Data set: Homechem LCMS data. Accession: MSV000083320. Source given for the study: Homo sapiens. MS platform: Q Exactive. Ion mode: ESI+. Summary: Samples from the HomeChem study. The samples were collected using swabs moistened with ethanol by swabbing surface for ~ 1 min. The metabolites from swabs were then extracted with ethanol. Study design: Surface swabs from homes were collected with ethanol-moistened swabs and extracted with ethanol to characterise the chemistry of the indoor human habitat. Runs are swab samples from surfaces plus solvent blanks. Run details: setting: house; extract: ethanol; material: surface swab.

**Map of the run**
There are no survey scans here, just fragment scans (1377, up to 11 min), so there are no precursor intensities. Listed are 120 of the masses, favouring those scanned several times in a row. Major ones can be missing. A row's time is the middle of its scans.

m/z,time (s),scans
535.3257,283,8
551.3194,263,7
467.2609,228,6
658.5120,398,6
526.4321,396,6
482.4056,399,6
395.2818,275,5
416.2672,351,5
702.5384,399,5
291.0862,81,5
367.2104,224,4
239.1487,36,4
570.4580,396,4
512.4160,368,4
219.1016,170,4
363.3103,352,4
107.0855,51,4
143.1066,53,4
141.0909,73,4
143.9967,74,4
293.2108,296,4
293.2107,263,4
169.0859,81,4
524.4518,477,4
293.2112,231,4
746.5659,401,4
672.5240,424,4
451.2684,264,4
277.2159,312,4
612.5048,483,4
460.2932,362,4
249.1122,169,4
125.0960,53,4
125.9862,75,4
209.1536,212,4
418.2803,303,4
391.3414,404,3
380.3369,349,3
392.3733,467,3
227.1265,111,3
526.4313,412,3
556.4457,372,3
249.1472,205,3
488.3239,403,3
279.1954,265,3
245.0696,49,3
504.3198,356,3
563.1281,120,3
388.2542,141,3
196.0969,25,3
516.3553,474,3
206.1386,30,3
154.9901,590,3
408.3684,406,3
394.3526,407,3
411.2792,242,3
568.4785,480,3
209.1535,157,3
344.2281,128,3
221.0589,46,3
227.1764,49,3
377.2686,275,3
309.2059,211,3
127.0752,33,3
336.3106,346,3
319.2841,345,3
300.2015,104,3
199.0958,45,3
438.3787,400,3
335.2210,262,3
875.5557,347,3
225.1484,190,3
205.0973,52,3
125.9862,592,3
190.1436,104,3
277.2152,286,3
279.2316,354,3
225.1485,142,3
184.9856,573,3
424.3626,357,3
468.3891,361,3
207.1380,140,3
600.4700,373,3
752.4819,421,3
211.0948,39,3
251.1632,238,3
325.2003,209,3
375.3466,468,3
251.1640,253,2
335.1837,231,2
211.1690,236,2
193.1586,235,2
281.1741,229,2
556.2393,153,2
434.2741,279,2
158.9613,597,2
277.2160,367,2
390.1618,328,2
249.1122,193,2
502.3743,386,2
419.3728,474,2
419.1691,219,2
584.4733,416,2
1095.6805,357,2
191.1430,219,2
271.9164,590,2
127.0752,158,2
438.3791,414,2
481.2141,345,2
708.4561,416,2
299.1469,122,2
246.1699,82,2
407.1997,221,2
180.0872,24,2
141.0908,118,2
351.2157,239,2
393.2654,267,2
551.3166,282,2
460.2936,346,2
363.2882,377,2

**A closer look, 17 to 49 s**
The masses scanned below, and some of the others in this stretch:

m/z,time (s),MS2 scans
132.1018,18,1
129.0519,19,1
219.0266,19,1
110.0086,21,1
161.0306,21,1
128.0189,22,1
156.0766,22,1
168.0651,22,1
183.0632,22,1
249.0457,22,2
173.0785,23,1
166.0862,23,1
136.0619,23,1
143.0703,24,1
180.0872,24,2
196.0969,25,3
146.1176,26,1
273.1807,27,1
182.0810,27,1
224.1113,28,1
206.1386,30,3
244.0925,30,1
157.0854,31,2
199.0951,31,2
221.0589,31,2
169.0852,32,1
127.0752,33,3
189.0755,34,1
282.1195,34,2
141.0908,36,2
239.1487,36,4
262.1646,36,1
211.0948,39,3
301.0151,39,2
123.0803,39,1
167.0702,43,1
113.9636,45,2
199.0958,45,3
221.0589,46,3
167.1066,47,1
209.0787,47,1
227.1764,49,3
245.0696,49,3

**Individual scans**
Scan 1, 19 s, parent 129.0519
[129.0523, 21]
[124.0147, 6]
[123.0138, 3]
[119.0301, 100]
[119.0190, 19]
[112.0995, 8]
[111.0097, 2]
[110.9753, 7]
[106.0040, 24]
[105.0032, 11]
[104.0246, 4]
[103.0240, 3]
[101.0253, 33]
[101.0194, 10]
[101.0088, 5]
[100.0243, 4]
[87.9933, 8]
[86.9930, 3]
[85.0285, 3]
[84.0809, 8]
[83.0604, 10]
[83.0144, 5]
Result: Small ions: 83.0604 C4H7N2+. No formula scored well. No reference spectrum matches.

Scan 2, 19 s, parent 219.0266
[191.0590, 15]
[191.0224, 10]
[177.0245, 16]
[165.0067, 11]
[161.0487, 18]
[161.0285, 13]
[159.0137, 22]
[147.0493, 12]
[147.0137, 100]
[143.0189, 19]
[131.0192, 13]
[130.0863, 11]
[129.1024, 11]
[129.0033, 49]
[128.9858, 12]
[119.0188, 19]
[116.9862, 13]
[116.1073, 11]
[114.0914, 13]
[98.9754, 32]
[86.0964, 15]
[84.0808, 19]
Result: No formula scored well. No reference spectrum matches.

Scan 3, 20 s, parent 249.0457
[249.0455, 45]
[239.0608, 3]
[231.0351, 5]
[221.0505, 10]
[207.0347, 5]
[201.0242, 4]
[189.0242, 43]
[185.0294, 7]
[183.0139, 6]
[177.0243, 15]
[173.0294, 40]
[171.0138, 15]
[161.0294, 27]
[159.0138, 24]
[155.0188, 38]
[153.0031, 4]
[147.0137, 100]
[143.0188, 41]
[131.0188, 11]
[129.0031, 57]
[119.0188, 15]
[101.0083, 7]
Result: Losses from the precursor: CO to 221.0505, C2H4O2 to 189.0242. No formula scored well. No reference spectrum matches.

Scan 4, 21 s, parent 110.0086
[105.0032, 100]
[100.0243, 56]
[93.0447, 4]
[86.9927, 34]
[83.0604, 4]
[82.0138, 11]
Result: Likely magnesium adduct ion: MgC3H4NO2+. Confidence 0.96.

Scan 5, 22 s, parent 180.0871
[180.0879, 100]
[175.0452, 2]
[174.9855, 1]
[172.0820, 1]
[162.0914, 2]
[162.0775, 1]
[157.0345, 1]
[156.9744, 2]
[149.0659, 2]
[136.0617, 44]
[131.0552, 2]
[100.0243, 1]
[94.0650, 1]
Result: Tentative composition C7H10N5O+. Confidence 0.61.
Structure candidates for C7H9N5O [M+H]+, most likely first: 2-(6-aminopurin-9-yl)ethanol, Nc1ncnc2c1ncn2CCO (0.29); 2-(6-imino-7H-purin-1-yl)ethanol, N=c1c2[nH]cnc2ncn1CCO (0.11); not listed (0.60)
Peak formulas, by exact mass: 180.0879 C7H10N5O+ precursor; 136.0617 C5H6N5+

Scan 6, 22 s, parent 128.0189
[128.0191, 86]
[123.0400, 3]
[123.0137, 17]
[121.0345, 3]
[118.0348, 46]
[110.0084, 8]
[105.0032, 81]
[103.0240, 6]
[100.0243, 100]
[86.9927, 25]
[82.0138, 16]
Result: Likely magnesium adduct ion: MgC3H6NO3+. Confidence 0.73.

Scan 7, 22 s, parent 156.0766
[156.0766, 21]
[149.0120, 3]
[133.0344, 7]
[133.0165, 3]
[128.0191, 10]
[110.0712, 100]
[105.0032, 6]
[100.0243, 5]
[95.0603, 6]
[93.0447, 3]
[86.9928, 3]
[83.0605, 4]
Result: [M+H]+ of C6H9N3O2; best candidate, uncertain: histidine, NC(Cc1c[nH]cn1)C(=O)O. A better scan would help confirm this. Confidence 0.58.
Structure candidates for C6H9N3O2 [M+H]+, most likely first: histidine, NC(Cc1c[nH]cn1)C(=O)O (0.58); not listed (0.42)
Peak formulas, by exact mass: 156.0766 C6H10N3O2+ precursor; 110.0712 C5H8N3+; 95.0603 C5H7N2+

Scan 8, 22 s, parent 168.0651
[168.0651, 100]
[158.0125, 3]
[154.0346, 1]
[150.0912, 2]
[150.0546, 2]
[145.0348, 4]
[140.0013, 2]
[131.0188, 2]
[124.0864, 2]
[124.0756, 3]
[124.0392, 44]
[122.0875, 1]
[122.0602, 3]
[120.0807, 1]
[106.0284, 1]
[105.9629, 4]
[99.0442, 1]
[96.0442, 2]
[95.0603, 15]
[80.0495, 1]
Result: The ion is C8H10NO3+. A better scan would help confirm this. Confidence 0.97.
Structure candidates for C8H9NO3 [M+H]+, most likely first: 3-Carboxylato-1-(2-hydroxyethyl)pyridinium, O=C([O-])c1ccc[n+](CCO)c1 (0.06); 2-hydroxyethyl pyridine-3-carboxylate, O=C(OCCO)c1cccnc1 (0.04); not listed (0.90)
Peak formulas, by exact mass: 168.0651 C8H10NO3+ precursor; 124.0756 C7H10NO+; 124.0392 C6H6NO2+; 122.0602 C7H8NO+

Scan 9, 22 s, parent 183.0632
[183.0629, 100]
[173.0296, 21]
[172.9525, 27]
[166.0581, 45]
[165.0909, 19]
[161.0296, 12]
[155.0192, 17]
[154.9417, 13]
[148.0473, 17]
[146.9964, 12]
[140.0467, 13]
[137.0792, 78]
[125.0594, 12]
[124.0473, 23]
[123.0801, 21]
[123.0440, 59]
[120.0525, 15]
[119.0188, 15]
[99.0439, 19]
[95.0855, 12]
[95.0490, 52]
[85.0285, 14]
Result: Small ions: 125.0594 C7H9O2+, 123.0801 C8H11O+, 123.0440 C7H7O2+, 99.0439 C5H7O2+, 95.0855 C7H11+, 95.0490 C6H7O+, 85.0285 C4H5O2+. No formula scored well. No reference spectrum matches.

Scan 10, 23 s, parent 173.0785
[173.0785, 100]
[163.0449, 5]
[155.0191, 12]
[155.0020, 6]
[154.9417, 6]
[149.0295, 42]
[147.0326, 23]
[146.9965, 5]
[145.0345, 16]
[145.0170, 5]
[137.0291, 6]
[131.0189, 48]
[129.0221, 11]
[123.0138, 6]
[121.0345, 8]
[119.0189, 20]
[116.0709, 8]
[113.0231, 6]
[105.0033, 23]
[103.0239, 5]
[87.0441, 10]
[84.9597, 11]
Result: The ion is C6H14NaO4+. This ion alone may not settle the call. Some main peaks are unassigned, so the spectrum may be mixed.

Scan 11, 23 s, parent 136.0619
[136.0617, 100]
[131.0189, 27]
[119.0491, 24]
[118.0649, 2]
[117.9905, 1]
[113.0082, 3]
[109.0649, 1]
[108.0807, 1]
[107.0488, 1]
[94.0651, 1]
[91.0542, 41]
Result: The ion is C5H6N5+.

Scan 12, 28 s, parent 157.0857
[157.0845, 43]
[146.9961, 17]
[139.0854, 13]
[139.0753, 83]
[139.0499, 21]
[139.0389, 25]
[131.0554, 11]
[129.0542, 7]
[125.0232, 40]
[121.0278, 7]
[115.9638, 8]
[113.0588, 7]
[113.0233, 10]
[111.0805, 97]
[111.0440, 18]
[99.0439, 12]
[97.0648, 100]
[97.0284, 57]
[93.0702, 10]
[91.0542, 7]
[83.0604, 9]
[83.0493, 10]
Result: Likely formula C8H12O3 ([M+H]+, ion C8H13O3+). Confidence 0.80.
Peak formulas, by exact mass: 157.0845 C8H13O3+ precursor; 139.0753 C8H11O2+; 129.0542 C6H9O3+; 113.0588 C6H9O2+; 113.0233 C5H5O3+; 111.0805 C7H11O+; 111.0440 C6H7O2+; 99.0439 C5H7O2+; 97.0648 C6H9O+; 97.0284 C5H5O2+; 93.0702 C7H9+; 91.0542 C7H7+; 83.0493 C5H7O+

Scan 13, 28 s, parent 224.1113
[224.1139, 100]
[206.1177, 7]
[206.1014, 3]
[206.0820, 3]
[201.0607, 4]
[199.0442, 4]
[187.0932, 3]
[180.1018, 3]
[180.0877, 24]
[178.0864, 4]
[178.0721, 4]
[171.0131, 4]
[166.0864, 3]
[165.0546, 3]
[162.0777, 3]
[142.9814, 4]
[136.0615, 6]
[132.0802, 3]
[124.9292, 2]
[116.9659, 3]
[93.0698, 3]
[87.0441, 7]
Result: Likely formula C9H13N5O2 ([M+H]+, ion C9H14N5O2+).

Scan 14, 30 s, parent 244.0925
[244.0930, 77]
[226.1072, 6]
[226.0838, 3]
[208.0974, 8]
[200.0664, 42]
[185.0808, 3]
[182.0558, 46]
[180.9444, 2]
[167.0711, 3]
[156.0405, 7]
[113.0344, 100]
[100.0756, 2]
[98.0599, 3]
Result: Tentative composition C9H14N3O5+. A better scan would help confirm this. Confidence 0.75.
Peak formulas, by exact mass: 244.0930 C9H14N3O5+ precursor; 200.0664 C7H10N3O4+; 182.0558 C7H8N3O3+; 156.0405 C5H6N3O3+; 113.0344 C4H5N2O2+

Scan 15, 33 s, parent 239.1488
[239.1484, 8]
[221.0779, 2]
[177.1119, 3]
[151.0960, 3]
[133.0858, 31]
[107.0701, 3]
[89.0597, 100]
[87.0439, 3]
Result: [M+H]+ of C10H22O6, probably pentaethylene glycol, OCCOCCOCCOCCOCCO. Confidence 0.90. Likely class: Organooxygen compounds.
Structure candidates for C10H22O6 [M+H]+, most likely first: pentaethylene glycol, OCCOCCOCCOCCOCCO (0.90); not listed (0.10)
Peak formulas, by exact mass: 239.1484 C10H23O6+ precursor; 133.0858 C6H13O3+ (piece *CCOCCOCCO); 89.0597 C4H9O2+ (piece *CCOCCO)

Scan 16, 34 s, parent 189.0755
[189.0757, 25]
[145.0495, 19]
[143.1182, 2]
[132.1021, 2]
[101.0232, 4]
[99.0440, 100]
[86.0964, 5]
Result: Tentative composition C8H13O5+. Confidence 0.76.
Peak formulas, by exact mass: 189.0757 C8H13O5+ precursor; 145.0495 C6H9O4+; 99.0440 C5H7O2+

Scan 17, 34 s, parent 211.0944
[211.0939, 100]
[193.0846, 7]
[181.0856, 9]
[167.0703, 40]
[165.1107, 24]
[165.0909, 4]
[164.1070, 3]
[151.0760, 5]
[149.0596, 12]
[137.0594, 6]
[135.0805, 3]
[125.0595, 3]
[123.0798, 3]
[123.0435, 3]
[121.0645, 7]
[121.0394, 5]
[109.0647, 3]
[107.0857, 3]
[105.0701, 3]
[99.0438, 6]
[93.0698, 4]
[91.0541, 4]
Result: Tentative composition C9H16NaO4+. A better scan would help confirm this.

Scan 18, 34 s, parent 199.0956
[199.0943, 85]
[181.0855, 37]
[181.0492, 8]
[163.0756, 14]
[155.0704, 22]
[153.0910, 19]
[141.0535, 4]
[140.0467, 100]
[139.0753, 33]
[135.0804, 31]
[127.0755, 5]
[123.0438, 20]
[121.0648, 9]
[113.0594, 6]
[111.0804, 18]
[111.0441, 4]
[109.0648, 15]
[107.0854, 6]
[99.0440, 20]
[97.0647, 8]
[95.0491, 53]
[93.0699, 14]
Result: Losses from the precursor: H2O to 181.0855, CH2O2 to 153.0910, C2H4O2 to 139.0753, CH2O2 + H2O to 135.0804. Small ions: 155.0704 C8H11O3+, 153.0910 C9H13O2+, 135.0804 C9H11O+, 123.0438 C7H7O2+, 121.0648 C8H9O+, 113.0594 C6H9O2+, 111.0804 C7H11O+, 109.0648 C7H9O+, 107.0854 C8H11+, 99.0440 C5H7O2+, 97.0647 C6H9O+, 95.0491 C6H7O+, 93.0699 C7H9+. No formula scored well. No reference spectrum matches.

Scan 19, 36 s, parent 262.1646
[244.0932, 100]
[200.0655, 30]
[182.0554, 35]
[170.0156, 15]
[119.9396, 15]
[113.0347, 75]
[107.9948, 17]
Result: Tentative composition C12H24NO5+. A better scan would help confirm this.

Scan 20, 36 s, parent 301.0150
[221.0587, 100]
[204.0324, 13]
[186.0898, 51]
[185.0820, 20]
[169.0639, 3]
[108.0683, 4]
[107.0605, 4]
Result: Losses from the precursor: SO3 to 221.0587. Tentative formulas, best first: C10H10ClN4O3S+, score 0.10. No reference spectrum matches.

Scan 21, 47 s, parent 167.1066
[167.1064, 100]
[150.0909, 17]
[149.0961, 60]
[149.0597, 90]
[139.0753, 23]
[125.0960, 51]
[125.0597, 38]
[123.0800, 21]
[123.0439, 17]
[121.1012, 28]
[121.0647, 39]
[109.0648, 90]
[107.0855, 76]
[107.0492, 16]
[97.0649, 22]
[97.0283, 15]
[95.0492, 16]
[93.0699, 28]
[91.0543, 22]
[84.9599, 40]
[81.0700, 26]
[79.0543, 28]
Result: The ion is C10H15O2+. Confidence 1.00.
Peak formulas, by exact mass: 167.1064 C10H15O2+ precursor; 149.0961 C10H13O+; 139.0753 C8H11O2+; 125.0960 C8H13O+; 125.0597 C7H9O2+; 123.0800 C8H11O+; 123.0439 C7H7O2+; 121.1012 C9H13+; 121.0647 C8H9O+; 109.0648 C7H9O+; 107.0855 C8H11+; 107.0492 C7H7O+; 97.0649 C6H9O+; 97.0283 C5H5O2+; 95.0492 C6H7O+; 93.0699 C7H9+; 91.0543 C7H7+; 81.0700 C6H9+; 79.0543 C6H7+

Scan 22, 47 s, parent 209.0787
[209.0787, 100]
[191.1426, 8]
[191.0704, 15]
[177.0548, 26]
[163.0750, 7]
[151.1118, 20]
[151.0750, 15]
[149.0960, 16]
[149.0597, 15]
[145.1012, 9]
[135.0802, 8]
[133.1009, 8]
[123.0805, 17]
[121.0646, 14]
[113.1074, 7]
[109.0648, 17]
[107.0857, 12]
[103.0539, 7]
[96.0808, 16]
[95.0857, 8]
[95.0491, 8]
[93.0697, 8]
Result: The ion is C9H14NaO4+. This ion alone may not settle the call.

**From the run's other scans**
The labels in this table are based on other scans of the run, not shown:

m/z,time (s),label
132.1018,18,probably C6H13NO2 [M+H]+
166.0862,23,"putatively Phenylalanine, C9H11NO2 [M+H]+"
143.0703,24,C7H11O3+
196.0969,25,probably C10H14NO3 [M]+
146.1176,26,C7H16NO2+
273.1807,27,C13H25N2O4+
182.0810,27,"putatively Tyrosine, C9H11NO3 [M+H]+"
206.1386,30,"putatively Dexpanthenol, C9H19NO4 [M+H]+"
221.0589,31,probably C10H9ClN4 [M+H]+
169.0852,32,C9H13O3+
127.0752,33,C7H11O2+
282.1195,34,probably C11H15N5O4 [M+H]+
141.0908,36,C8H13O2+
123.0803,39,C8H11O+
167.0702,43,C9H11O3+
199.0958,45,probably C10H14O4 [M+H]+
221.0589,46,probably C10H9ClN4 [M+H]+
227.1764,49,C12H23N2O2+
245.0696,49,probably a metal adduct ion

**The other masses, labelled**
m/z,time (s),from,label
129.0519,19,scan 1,unassigned
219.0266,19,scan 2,unassigned
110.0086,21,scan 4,probably a magnesium adduct ion
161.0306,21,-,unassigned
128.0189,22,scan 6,probably a magnesium adduct ion
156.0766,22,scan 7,"tentatively histidine, C6H9N3O2 [M+H]+"
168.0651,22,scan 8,probably C8H10NO3+
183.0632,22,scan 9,unassigned
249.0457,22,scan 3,unassigned
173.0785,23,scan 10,probably C6H14NaO4+ (the spectrum may be mixed)
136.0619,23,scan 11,probably C5H6N5+
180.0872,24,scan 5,tentatively C7H10N5O+
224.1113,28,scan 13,probably C9H13N5O2 [M+H]+
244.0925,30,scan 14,tentatively C9H14N3O5+
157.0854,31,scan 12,probably C8H12O3 [M+H]+
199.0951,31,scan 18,unassigned
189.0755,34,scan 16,tentatively C8H13O5+
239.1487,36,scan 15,"likely pentaethylene glycol, C10H22O6 [M+H]+, usually a lab contaminant"
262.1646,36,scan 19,tentatively C12H24NO5+
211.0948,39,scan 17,tentatively C9H16NaO4+
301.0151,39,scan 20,unassigned
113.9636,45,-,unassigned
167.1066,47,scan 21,C10H15O2+
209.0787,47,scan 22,probably C9H14NaO4+